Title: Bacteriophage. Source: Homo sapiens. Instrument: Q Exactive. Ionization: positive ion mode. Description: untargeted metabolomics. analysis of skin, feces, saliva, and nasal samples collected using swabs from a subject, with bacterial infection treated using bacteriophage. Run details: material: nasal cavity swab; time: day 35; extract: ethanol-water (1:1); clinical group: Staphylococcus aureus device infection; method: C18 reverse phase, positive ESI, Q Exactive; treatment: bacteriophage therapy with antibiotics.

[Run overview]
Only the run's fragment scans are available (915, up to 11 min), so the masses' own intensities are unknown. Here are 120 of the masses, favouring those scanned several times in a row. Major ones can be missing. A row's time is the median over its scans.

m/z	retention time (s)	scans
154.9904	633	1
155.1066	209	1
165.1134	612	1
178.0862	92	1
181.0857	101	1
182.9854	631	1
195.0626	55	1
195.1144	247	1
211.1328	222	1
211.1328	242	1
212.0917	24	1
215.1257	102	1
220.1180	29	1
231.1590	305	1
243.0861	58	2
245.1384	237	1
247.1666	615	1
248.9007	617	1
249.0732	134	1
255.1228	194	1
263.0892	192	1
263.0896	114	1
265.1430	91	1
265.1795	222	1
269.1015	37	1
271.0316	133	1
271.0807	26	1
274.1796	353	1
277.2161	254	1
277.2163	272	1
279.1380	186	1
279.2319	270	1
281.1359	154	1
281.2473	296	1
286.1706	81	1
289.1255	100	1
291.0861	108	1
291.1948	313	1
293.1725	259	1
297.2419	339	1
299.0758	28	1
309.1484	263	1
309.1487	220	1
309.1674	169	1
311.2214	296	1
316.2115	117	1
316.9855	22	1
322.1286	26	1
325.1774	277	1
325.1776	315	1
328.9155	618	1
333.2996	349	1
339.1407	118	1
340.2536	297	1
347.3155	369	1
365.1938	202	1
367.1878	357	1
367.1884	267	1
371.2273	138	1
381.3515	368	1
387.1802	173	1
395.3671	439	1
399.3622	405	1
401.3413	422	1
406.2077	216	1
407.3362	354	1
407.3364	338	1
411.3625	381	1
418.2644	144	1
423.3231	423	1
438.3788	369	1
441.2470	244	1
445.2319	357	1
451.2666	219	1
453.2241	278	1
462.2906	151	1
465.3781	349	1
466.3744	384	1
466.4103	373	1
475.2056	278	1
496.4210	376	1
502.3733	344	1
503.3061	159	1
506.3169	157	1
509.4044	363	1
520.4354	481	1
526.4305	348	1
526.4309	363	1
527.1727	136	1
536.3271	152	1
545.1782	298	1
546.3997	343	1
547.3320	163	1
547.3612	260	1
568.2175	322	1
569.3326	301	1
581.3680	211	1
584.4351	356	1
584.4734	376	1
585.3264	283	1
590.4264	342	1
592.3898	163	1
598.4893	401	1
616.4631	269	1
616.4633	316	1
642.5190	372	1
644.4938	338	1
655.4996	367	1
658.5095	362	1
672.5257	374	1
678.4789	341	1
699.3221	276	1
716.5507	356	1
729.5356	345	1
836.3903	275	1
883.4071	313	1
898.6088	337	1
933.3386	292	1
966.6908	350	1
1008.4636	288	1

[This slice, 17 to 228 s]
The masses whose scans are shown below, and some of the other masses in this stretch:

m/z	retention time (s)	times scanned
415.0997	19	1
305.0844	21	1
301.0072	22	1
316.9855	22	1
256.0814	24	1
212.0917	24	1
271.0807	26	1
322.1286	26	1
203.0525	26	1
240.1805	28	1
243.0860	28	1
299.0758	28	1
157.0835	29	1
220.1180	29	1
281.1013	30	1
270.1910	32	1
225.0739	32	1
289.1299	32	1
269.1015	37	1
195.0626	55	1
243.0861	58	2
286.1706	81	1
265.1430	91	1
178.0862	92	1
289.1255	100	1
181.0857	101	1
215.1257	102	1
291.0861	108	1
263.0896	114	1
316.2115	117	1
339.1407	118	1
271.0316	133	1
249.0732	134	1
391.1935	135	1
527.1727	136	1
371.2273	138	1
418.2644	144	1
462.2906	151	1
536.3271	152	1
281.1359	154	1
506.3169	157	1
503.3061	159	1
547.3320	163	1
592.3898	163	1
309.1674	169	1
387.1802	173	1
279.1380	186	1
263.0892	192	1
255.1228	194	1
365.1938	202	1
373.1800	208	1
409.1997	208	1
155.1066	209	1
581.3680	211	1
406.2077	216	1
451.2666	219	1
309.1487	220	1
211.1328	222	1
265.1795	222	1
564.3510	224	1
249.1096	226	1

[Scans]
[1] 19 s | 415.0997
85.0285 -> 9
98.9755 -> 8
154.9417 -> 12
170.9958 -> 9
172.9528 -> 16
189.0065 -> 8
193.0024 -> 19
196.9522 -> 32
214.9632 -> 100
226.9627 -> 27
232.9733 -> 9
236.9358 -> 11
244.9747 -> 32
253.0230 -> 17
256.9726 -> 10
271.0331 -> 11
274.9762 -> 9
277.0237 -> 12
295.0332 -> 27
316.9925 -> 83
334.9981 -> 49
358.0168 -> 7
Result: Low-mass fragments fit 85.0285 C4H5O2+.

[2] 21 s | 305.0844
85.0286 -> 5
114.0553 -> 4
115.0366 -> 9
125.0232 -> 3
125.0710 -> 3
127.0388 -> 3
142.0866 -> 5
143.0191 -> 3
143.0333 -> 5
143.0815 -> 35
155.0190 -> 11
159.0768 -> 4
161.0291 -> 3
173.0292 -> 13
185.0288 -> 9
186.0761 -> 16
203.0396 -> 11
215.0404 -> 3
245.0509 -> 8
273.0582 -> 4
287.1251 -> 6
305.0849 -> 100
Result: Ion formula probably C10H18NaO9+. A better scan would help confirm this.

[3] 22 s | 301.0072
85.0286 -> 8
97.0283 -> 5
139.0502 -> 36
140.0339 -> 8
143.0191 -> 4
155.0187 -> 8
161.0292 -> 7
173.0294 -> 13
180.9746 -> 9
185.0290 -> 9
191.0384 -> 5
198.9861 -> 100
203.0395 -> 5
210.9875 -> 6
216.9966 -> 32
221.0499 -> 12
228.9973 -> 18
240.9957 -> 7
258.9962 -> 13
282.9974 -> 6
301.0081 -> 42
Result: Losses from the precursor: C2H2O to 258.9962, SO3 to 221.0499. Low-mass fragments fit 97.0283 C5H5O2+, 85.0286 C4H5O2+.

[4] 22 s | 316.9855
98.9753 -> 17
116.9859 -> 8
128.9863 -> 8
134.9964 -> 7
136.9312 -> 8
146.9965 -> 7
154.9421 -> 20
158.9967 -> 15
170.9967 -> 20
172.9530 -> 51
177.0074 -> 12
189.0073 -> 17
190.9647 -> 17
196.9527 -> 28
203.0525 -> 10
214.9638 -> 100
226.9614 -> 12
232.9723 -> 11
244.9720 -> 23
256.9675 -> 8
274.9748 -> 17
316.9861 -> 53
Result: Reads as inorganic or metal-containing ion.

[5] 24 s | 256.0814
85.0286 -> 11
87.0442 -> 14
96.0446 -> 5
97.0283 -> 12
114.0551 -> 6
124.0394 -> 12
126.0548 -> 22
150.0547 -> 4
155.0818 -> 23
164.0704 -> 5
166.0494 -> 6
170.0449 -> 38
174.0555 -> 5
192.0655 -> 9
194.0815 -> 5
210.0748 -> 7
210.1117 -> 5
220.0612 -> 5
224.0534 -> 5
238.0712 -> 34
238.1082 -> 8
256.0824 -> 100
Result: C11H14NO6+; most likely C11H13NO6 as [M+H]+. No structure assigned.
Peaks:
- 85.0286 C4H5O2+
- 87.0442 C4H7O2+
- 96.0446 C5H6NO+
- 97.0283 C5H5O2+
- 114.0551 C5H8NO2+
- 124.0394 C6H6NO2+
- 126.0548 C6H8NO2+
- 150.0547 C8H8NO2+
- 164.0704 C9H10NO2+
- 166.0494 C8H8NO3+
- 170.0449 C7H8NO4+
- 174.0555 C10H8NO2+
- 192.0655 C10H10NO3+
- 194.0815 C10H12NO3+
- 220.0612 C11H10NO4+
- 238.0712 C11H12NO5+
- 256.0824 precursor

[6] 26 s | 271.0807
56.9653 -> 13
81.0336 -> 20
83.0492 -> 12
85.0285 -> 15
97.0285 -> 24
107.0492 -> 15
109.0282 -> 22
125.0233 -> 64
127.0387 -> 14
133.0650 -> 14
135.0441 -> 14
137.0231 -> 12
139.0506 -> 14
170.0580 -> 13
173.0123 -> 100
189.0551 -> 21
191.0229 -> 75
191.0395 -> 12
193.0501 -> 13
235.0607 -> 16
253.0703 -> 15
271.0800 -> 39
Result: Ion formula probably C12H15O7+. Another ion of the same compound would help confirm this.
Peaks:
- 81.0336 C5H5O+
- 83.0492 C5H7O+
- 85.0285 C4H5O2+
- 97.0285 C5H5O2+
- 107.0492 C7H7O+
- 109.0282 C6H5O2+
- 125.0233 C6H5O3+
- 127.0387 C6H7O3+
- 133.0650 C9H9O+
- 135.0441 C8H7O2+
- 137.0231 C7H5O3+
- 170.0580 C8H10O4+•
- 189.0551 C11H9O3+
- 193.0501 C10H9O4+
- 235.0607 C12H11O5+
- 253.0703 C12H13O6+
- 271.0800 precursor

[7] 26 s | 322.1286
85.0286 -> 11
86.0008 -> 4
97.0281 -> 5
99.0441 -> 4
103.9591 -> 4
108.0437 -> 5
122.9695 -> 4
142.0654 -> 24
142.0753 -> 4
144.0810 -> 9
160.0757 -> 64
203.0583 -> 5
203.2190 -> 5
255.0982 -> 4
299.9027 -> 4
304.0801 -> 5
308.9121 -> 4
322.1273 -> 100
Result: C16H20NO6+; most likely C16H19NO6 as [M+H]+. No structure assigned.
Peaks:
- 85.0286 C4H5O2+
- 97.0281 C5H5O2+
- 99.0441 C5H7O2+
- 108.0437 C6H6NO+
- 142.0654 C10H8N+
- 144.0810 C10H10N+
- 160.0757 C10H10NO+
- 322.1273 precursor
Possible structures for C16H19NO6 [M+H]+ (probability):
- OCC1OC(OCc2ccc3cccnc3c2)C(O)C(O)C1O (in silico): 0.10
- something else: 0.90

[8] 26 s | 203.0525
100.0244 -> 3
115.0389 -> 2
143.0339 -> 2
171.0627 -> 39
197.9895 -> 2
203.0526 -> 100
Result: Ion formula probably C6H12NaO6+. A better scan would help confirm this.

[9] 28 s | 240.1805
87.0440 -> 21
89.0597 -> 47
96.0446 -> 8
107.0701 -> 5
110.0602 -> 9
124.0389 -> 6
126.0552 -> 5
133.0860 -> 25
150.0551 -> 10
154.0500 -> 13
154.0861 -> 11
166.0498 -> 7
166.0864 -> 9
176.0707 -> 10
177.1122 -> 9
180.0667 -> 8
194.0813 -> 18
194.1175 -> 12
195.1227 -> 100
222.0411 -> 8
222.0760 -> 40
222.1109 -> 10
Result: C10H26NO5+; most likely C10H22O5 as [M+NH4]+. No structure assigned. Class: Organooxygen compounds. A better scan would help confirm this.
Peaks:
- 87.0440 C4H7O2+
- 89.0597 C4H9O2+
- 107.0701 C4H11O3+
- 177.1122 C8H17O4+
- 195.1227 C8H19O5+
Possible structures for C10H22O5 [M+NH4]+ (probability):
- 3,6,9,12-Tetraoxatetradecan-1-ol, CCOCCOCCOCCOCCO: 0.35
- something else: 0.65

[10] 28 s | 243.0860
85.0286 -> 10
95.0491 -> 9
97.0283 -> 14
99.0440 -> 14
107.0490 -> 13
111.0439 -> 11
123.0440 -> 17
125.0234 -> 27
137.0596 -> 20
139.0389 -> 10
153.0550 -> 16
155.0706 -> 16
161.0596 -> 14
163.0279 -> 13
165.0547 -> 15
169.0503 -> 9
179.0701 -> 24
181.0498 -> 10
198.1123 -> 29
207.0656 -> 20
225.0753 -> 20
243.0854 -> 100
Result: C11H15O6+; most likely C11H14O6 as [M+H]+. No structure assigned.
Peaks:
- 85.0286 C4H5O2+
- 95.0491 C6H7O+
- 97.0283 C5H5O2+
- 99.0440 C5H7O2+
- 107.0490 C7H7O+
- 111.0439 C6H7O2+
- 123.0440 C7H7O2+
- 125.0234 C6H5O3+
- 137.0596 C8H9O2+
- 139.0389 C7H7O3+
- 153.0550 C8H9O3+
- 155.0706 C8H11O3+
- 161.0596 C10H9O2+
- 165.0547 C9H9O3+
- 169.0503 C8H9O4+
- 179.0701 C10H11O3+
- 181.0498 C9H9O4+
- 207.0656 C11H11O4+
- 225.0753 C11H13O5+
- 243.0854 precursor

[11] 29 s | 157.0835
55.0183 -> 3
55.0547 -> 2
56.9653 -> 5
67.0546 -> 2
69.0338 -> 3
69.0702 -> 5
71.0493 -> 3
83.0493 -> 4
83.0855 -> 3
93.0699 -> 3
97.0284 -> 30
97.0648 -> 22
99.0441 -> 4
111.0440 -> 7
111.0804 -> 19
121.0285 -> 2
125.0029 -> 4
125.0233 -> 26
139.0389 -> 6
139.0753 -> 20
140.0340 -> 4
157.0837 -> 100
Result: Ion formula probably C6H14NaO3+. The call may need more than this one scan.

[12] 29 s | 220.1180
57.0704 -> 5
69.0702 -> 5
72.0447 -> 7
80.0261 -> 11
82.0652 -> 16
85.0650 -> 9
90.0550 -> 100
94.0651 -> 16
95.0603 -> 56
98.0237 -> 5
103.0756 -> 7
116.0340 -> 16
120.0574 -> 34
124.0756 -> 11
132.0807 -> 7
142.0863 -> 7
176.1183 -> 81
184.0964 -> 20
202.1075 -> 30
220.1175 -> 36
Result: Likely pantothenic acid, CC(C)(CO)C(O)C(=O)NCCC(=O)O (C9H17NO5, [M+H]+).
Peaks:
- 57.0704 C4H9+
- 69.0702 C5H9+
- 72.0447 C3H6NO+
- 80.0261 C5H4O+•
- 82.0652 C5H8N+
- 85.0650 C5H9O+
- 90.0550 C3H8NO2+
- 94.0651 C6H8N+
- 98.0237 C4H4NO2+
- 103.0756 C5H11O2+ (*C(O)C(C)(C)CO)
- 116.0340 C4H6NO3+ (*C(=O)NCCC(=O)O)
- 120.0574 C8H8O+•
- 124.0756 C7H10NO+
- 142.0863 C7H12NO2+
- 184.0964 C9H14NO3+
- 202.1075 C9H16NO4+
- 220.1175 precursor
Possible structures for C9H17NO5 [M+H]+ (probability):
- pantothenic acid, CC(C)(CO)C(O)C(=O)NCCC(=O)O: 0.90
- something else: 0.10

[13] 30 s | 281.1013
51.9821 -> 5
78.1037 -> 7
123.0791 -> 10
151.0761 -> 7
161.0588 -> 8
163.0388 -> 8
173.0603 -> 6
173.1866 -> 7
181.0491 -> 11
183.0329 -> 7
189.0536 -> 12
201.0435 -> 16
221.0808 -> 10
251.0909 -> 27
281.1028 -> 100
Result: Losses from the precursor: CH2O to 251.0909, C2H4O2 to 221.0808.

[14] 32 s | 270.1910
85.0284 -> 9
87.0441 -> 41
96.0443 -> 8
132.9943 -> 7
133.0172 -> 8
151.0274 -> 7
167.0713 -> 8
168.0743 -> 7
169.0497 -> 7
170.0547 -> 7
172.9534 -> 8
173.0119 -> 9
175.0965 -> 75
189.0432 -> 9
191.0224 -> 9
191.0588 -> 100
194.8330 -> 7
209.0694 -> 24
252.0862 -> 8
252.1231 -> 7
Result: Not annotated.

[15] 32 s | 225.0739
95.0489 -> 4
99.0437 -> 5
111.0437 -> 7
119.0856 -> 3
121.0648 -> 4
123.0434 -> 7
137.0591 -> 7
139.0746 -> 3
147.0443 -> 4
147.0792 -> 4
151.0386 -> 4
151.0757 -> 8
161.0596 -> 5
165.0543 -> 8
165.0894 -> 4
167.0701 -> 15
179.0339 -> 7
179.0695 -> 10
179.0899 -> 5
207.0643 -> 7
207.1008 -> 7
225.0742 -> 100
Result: Ion formula probably C9H14NaO5+. Another ion of the same compound would help confirm this.
Peaks:
- 95.0489 C6H7O+
- 99.0437 C5H7O2+
- 111.0437 C6H7O2+
- 121.0648 C8H9O+
- 123.0434 C7H7O2+
- 137.0591 C8H9O2+
- 139.0746 C8H11O2+
- 147.0443 C9H7O2+
- 151.0386 C8H7O3+
- 151.0757 C9H11O2+
- 165.0543 C9H9O3+
- 167.0701 C9H11O3+
- 225.0742 precursor

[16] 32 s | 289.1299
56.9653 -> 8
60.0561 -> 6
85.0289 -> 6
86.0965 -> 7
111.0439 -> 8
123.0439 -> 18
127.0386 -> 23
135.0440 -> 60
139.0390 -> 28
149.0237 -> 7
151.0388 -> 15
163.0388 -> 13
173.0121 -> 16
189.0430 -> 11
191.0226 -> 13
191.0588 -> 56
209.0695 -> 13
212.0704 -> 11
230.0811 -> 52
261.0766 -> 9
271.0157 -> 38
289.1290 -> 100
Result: Ion formula probably C14H17N4O3+. A better scan would help confirm this.
Peaks:
- 85.0289 C4H5O2+
- 86.0965 C5H12N+
- 111.0439 C6H7O2+
- 123.0439 C7H7O2+
- 127.0386 C6H7O3+
- 135.0440 C8H7O2+
- 139.0390 C7H7O3+
- 149.0237 C8H5O3+
- 151.0388 C8H7O3+
- 163.0388 C9H7O3+
- 189.0430 C10H7NO3+•
- 212.0704 C13H10NO2+
- 230.0811 C13H12NO3+
- 289.1290 precursor

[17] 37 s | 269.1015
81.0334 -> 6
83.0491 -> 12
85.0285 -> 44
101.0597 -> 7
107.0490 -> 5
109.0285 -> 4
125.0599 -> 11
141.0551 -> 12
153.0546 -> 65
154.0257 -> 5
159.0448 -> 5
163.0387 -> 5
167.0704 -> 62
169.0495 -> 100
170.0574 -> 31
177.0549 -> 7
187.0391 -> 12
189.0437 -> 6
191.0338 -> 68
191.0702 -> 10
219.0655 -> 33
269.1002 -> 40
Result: Best formula C13H16O6 as [M+H]+; not identified further.
Peaks:
- 81.0334 C5H5O+
- 83.0491 C5H7O+
- 85.0285 C4H5O2+
- 101.0597 C5H9O2+
- 107.0490 C7H7O+
- 109.0285 C6H5O2+
- 125.0599 C7H9O2+
- 141.0551 C7H9O3+
- 153.0546 C8H9O3+
- 159.0448 C10H7O2+
- 163.0387 C9H7O3+
- 167.0704 C9H11O3+
- 169.0495 C8H9O4+
- 170.0574 C8H10O4+•
- 177.0549 C10H9O3+
- 187.0391 C11H7O3+
- 191.0338 C10H7O4+
- 191.0702 C11H11O3+
- 219.0655 C12H11O4+
- 269.1002 precursor

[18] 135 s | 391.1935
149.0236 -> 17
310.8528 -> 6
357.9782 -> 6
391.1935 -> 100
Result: C16H32NaO9+; most likely C16H32O9 as [M+Na]+. No structure assigned. Another ion of the same compound would help confirm this.
Peaks:
- 149.0236 C8H5O3+
- 391.1935 precursor

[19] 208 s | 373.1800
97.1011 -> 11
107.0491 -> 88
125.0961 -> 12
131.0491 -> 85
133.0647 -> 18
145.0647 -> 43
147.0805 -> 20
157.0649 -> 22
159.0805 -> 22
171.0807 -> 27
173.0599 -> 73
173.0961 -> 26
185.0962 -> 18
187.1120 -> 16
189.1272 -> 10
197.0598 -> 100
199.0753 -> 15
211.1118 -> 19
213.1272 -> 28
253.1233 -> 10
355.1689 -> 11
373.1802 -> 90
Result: Formula only (level 4): ion C25H25O3+; adduct uncertain.
Peaks:
- 97.1011 C7H13+
- 107.0491 C7H7O+
- 125.0961 C8H13O+
- 131.0491 C9H7O+
- 133.0647 C9H9O+
- 145.0647 C10H9O+
- 147.0805 C10H11O+
- 157.0649 C11H9O+
- 159.0805 C11H11O+
- 171.0807 C12H11O+
- 173.0599 C11H9O2+
- 173.0961 C12H13O+
- 185.0962 C13H13O+
- 187.1120 C13H15O+
- 189.1272 C13H17O+
- 197.0598 C13H9O2+
- 199.0753 C13H11O2+
- 211.1118 C15H15O+
- 213.1272 C15H17O+
- 253.1233 C17H17O2+
- 355.1689 C25H23O2+
- 373.1802 precursor

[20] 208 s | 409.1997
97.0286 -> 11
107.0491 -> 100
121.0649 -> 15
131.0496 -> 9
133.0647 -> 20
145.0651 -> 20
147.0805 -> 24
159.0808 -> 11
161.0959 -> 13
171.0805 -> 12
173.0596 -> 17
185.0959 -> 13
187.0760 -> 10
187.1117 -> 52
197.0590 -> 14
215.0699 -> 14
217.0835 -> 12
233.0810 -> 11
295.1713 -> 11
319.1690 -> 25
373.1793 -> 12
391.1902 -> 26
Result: Ranked ion formulas (unconfirmed): C25H29O5+, score 0.75; C17H33N2O7S+, score 0.13; C19H30N4O4P+, score 0.08. Under C25H29O5+: assigned product ions: 391.1902 C25H27O4+, 373.1793 C25H25O3+, 319.1690 C22H23O2+, 233.0810 C13H13O4+, 215.0699 C13H11O3+, 197.0590 C13H9O2+, 187.1117 C13H15O+, 187.0760 C12H11O2+, 185.0959 C13H13O+, 173.0596 C11H9O2+, 171.0805 C12H11O+, 161.0959 C11H13O+, 159.0808 C11H11O+, 147.0805 C10H11O+, 145.0651 C10H9O+, 133.0647 C9H9O+, 131.0496 C9H7O+, 121.0649 C8H9O+, 107.0491 C7H7O+, 97.0286 C5H5O2+. Losses from the precursor: H2O to 391.1902, 2 H2O to 373.1793.

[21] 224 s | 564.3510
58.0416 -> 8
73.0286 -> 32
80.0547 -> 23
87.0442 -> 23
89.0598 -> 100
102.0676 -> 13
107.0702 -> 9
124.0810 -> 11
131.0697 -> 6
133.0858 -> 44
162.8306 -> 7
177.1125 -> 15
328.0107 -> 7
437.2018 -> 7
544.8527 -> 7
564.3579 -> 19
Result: Low-mass fragments fit 133.0858 C6H13O3+, 107.0702 C4H11O3+, 89.0598 C4H9O2+, 87.0442 C4H7O2+, 73.0286 C3H5O2+. Possible markers: 133.0858 (polyethylene glycol unit), 89.0598 (polyethylene glycol unit).

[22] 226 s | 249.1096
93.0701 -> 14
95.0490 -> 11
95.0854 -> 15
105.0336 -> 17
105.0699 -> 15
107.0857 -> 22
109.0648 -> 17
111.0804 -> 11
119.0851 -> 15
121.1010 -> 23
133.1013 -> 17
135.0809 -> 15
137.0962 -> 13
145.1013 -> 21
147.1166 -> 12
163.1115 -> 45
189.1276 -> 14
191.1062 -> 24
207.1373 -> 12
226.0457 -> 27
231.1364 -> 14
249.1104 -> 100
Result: Composition C12H18NaO4+; not identified further. Another ion of the same compound would help confirm this.
Peaks:
- 93.0701 C7H9+
- 95.0490 C6H7O+
- 95.0854 C7H11+
- 105.0336 C7H5O+
- 105.0699 C8H9+
- 107.0857 C8H11+
- 109.0648 C7H9O+
- 111.0804 C7H11O+
- 119.0851 C9H11+
- 121.1010 C9H13+
- 133.1013 C10H13+
- 135.0809 C9H11O+
- 137.0962 C9H13O+
- 145.1013 C11H13+
- 147.1166 C11H15+
- 163.1115 C11H15O+
- 191.1062 C12H15O2+
- 249.1104 precursor

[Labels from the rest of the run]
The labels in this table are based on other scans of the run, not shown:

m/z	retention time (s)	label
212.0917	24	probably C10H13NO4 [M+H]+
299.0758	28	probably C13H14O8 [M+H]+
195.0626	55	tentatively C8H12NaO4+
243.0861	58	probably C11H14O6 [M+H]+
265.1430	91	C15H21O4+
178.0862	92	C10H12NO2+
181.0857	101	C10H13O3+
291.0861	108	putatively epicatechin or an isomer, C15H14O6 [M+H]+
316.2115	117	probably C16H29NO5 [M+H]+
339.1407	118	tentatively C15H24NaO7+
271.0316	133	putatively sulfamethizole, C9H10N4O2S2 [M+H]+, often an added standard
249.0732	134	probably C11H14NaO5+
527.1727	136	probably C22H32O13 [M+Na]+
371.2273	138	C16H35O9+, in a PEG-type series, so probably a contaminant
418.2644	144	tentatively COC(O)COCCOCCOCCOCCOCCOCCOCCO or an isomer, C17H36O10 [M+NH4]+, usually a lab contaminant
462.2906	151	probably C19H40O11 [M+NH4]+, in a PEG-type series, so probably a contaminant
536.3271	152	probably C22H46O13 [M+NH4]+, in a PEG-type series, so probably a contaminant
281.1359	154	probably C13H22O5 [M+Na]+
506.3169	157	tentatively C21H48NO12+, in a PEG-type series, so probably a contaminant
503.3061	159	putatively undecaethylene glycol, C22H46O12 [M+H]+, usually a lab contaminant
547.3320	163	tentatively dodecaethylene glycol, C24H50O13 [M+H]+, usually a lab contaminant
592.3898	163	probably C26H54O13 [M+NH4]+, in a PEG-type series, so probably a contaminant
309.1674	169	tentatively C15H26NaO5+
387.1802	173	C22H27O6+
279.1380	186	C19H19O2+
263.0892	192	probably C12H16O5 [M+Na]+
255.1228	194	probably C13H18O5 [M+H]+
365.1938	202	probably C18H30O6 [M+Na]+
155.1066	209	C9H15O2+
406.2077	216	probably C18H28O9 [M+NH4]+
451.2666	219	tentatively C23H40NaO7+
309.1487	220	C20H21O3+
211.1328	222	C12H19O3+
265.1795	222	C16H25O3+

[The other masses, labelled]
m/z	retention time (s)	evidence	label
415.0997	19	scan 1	no label
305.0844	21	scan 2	tentatively C10H18NaO9+
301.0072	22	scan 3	no label
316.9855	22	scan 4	probably an inorganic or metal-containing ion
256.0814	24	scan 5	probably C11H13NO6 [M+H]+
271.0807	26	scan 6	tentatively C12H15O7+
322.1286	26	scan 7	probably C16H19NO6 [M+H]+
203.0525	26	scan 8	tentatively C6H12NaO6+
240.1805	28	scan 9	probably C10H22O5 [M+NH4]+
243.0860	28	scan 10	probably C11H14O6 [M+H]+
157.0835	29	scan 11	tentatively C6H14NaO3+
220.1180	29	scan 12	likely pantothenic acid, C9H17NO5 [M+H]+
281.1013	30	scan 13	no label
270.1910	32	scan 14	no label
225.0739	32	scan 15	tentatively C9H14NaO5+
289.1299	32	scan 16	tentatively C14H17N4O3+
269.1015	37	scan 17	probably C13H16O6 [M+H]+
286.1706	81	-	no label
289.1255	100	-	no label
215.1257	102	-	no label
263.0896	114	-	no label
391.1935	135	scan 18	probably C16H32O9 [M+Na]+
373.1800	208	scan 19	C25H25O3+
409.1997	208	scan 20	no label
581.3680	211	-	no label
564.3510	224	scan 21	no label
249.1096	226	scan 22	probably C12H18NaO4+